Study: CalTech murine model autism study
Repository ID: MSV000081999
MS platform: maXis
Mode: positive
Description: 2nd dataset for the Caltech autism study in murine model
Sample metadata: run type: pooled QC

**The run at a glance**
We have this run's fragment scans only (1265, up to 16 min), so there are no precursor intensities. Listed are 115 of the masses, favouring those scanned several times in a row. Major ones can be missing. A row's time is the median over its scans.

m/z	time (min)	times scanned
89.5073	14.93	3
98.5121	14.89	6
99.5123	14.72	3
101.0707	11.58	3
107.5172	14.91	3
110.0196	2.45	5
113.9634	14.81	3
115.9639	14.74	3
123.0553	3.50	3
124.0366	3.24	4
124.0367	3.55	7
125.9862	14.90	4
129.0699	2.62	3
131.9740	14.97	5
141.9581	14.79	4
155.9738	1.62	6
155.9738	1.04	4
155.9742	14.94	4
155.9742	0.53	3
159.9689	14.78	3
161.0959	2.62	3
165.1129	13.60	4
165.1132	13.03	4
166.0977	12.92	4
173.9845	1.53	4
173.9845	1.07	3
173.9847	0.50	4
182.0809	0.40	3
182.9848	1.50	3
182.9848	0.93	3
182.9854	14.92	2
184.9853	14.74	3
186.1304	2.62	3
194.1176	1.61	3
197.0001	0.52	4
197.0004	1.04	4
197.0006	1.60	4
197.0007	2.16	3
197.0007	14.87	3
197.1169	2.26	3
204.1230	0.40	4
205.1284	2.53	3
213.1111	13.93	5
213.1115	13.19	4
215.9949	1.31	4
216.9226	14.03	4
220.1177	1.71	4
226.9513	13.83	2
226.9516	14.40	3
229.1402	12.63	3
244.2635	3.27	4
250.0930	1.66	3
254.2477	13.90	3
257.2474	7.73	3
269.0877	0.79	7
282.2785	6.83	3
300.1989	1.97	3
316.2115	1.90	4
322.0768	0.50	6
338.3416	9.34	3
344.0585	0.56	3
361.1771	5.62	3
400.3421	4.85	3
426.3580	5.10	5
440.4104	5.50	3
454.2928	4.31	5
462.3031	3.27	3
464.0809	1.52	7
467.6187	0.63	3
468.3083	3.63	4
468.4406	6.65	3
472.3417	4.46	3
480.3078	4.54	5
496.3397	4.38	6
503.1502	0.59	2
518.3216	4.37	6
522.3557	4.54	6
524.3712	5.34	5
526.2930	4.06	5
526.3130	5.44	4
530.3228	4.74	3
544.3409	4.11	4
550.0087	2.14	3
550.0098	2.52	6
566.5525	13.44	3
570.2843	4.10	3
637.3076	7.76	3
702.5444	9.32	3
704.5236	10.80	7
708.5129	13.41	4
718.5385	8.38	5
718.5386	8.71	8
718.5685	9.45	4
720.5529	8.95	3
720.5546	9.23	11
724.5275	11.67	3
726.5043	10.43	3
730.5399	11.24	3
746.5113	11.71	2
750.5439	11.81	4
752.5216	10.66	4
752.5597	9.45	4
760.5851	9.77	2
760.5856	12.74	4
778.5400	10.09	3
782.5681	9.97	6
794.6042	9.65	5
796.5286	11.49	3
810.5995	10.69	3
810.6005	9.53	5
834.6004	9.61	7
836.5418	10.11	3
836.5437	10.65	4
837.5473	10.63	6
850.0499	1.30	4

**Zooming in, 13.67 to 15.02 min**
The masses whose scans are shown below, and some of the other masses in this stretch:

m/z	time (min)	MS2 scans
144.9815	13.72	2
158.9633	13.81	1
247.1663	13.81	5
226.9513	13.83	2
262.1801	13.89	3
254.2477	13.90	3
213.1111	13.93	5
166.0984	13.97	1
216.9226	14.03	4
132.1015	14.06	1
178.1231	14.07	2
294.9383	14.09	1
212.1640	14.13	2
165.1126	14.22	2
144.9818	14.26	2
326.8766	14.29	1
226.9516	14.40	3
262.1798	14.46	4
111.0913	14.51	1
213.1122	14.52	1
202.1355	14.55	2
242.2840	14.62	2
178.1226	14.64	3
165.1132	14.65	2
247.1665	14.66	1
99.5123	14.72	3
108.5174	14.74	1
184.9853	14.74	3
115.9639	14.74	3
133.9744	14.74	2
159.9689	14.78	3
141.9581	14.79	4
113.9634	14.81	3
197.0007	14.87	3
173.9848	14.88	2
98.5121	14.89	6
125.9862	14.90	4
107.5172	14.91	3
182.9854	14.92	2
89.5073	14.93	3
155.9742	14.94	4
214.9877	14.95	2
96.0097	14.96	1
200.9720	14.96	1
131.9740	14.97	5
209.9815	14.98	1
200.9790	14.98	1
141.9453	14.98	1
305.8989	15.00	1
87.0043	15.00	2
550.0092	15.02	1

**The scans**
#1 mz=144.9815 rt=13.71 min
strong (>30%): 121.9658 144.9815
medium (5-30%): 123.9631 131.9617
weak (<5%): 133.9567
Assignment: Likely inorganic or metal-containing ion.

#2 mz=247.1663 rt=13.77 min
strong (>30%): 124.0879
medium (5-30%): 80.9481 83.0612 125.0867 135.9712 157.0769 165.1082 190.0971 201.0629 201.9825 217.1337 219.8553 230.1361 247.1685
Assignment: Ion formula C12H19N6+; adduct and structure open. A better scan would help confirm this.

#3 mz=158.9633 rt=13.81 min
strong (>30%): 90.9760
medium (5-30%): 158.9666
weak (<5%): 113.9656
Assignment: Likely salt cluster ion. A better scan would help confirm this.

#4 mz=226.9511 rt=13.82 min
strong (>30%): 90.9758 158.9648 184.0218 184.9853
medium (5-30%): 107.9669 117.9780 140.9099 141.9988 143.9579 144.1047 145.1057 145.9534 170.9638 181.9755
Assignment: Likely salt cluster ion.

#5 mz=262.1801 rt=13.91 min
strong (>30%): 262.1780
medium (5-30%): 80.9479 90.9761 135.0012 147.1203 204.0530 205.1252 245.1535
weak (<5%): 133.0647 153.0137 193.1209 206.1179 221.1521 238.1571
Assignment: Losses from the precursor: NH3 to 245.1535, C4H8 to 206.1179.

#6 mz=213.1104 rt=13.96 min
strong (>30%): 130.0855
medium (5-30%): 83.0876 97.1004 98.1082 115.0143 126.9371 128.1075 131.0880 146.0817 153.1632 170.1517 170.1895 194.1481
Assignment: Fragments with one fitting formula: 146.0817 C6H12NO3+, 97.1004 C7H13+.

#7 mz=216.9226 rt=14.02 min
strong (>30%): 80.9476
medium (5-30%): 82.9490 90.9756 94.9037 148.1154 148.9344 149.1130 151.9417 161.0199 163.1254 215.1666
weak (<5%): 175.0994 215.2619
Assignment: Reads as salt cluster ion (C2H2O4ClNa4+).

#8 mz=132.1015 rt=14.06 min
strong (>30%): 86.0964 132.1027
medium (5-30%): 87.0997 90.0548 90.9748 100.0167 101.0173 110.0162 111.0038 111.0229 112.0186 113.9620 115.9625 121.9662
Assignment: [M+H]+ of C6H13NO2; a weak lead is Leucine, CC(C)CC(N)C(=O)O or something close to it. Class: Carboxylic acids and derivatives. A better scan would help confirm this.
Annotated peaks: 86.0964 C5H12N+ loss of CH2O2 | 90.0548 C3H8NO2+ loss of C3H6 | 132.1027 C6H14NO2+ (precursor)

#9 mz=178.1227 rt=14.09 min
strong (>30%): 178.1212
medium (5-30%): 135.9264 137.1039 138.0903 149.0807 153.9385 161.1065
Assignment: Ion formula C11H16NO+; adduct and structure open. A better scan would help confirm this.

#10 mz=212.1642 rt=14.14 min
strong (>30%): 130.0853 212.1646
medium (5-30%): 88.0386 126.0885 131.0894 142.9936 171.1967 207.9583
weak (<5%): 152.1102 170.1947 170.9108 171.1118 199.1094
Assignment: Ion C12H22NO2+, likely [M+H]+ of C12H21NO2; structure open.
Annotated peaks: 88.0386 C3H6NO2+ | 130.0853 C6H12NO2+ loss of C6H10 | 212.1646 C12H22NO2+ (precursor)

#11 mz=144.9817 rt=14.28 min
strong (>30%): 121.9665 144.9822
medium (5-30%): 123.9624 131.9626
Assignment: Likely inorganic or metal-containing ion.

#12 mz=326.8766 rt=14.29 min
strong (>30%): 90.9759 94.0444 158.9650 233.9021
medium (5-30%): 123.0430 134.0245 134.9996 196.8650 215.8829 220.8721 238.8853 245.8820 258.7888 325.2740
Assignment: Likely inorganic or metal-containing ion.

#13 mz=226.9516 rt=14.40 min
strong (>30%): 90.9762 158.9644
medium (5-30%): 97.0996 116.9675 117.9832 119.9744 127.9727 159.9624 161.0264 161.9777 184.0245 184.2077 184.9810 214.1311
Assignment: Likely salt cluster ion.

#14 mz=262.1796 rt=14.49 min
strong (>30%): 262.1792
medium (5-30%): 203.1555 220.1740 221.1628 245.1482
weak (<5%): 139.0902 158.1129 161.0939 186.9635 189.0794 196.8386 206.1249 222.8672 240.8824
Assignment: Ion formula C16H24NO2+; adduct and structure open. A better scan would help confirm this.

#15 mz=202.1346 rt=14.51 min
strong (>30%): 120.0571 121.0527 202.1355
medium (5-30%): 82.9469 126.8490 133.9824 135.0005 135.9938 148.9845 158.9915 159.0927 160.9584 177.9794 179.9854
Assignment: Ion formula C11H21ClN+; adduct and structure open. A better scan would help confirm this.
Annotated peaks: 120.0571 C5H11ClN+ loss of C6H10 | 159.0927 C9H16Cl+ loss of C2H5N | 202.1355 C11H21ClN+ (precursor)

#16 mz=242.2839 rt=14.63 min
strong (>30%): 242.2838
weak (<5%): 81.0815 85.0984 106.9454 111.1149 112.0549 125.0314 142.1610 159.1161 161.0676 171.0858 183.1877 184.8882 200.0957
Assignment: Ion formula probably C16H36N+.

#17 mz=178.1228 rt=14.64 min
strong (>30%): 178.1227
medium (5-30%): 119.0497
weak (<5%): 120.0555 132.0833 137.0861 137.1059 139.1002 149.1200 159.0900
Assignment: Ion formula probably C11H16NO+.

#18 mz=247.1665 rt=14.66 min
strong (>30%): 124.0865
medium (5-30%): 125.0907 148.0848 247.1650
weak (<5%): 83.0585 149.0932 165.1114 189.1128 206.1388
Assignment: Ion formula probably C12H19N6+. A better scan would help confirm this.
Annotated peaks: 124.0865 C6H10N3+ | 189.1128 C10H13N4+ loss of C2H6N2 | 206.1388 C10H16N5+ loss of C2H3N | 247.1650 C12H19N6+ (precursor)

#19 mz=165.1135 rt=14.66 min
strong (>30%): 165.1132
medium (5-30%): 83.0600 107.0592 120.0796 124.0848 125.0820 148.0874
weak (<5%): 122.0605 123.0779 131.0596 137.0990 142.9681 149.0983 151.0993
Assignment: Ion formula probably C8H13N4+.

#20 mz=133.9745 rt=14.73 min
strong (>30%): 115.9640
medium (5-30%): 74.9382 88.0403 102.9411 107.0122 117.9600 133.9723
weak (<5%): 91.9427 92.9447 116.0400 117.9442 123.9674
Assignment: Likely inorganic or metal-containing ion.

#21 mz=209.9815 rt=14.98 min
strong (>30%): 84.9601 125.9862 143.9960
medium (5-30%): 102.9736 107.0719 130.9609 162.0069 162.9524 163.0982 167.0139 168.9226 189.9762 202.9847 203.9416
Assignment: Likely inorganic or metal-containing ion.

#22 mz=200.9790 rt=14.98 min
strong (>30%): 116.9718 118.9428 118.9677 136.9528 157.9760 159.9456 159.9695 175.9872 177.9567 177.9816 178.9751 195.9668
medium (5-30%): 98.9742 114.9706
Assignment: Likely inorganic or metal-containing ion.

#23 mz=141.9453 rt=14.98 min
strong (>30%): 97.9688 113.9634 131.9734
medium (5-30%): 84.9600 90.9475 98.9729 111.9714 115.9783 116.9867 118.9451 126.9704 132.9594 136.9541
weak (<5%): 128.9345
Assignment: Likely inorganic or metal-containing ion.

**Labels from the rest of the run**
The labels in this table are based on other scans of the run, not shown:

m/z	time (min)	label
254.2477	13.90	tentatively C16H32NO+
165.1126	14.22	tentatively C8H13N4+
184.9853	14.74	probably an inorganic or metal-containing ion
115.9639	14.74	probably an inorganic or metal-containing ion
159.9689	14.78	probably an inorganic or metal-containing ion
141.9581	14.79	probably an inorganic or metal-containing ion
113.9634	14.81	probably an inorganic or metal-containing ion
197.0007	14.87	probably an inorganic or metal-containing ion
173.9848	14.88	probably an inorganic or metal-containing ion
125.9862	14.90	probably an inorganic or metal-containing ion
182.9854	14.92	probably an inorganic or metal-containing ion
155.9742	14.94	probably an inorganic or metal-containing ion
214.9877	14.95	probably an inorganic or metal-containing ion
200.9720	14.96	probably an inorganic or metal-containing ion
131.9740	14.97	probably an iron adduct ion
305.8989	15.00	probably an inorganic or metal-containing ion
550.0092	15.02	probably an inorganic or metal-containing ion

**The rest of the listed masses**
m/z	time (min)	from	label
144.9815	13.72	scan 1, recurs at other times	probably an inorganic or metal-containing ion (perhaps background, or a peak's tail)
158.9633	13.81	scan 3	probably a salt cluster ion
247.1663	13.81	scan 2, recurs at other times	probably C12H19N6+ (perhaps background, or a peak's tail)
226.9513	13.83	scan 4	probably a salt cluster ion
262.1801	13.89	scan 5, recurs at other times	unassigned (perhaps background, or a peak's tail)
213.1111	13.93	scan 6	unassigned
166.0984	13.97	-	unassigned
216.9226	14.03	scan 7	probably a salt cluster ion
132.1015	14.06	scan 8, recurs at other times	tentatively Leucine or an isomer, C6H13NO2 [M+H]+ (perhaps background, or a peak's tail)
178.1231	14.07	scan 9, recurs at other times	probably C11H16NO+ (perhaps background, or a peak's tail)
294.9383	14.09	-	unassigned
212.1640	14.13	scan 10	probably C12H21NO2 [M+H]+
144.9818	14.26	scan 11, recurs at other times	probably an inorganic or metal-containing ion (perhaps background, or a peak's tail)
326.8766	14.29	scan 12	probably an inorganic or metal-containing ion
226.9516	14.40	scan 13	probably a salt cluster ion
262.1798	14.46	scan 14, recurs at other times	probably C16H24NO2+ (perhaps background, or a peak's tail)
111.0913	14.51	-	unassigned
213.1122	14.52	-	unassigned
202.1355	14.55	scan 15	probably C11H21ClN+
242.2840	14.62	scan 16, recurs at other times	tentatively C16H36N+ (perhaps background, or a peak's tail)
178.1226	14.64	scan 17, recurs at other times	tentatively C11H16NO+ (perhaps background, or a peak's tail)
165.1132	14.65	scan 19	tentatively C8H13N4+
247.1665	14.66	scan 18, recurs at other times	tentatively C12H19N6+ (perhaps background, or a peak's tail)
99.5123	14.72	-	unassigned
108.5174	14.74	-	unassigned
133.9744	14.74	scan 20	probably an inorganic or metal-containing ion
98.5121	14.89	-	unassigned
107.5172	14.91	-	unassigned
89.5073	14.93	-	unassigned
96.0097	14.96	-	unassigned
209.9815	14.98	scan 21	probably an inorganic or metal-containing ion
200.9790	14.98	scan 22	probably an inorganic or metal-containing ion
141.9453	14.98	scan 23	probably an inorganic or metal-containing ion
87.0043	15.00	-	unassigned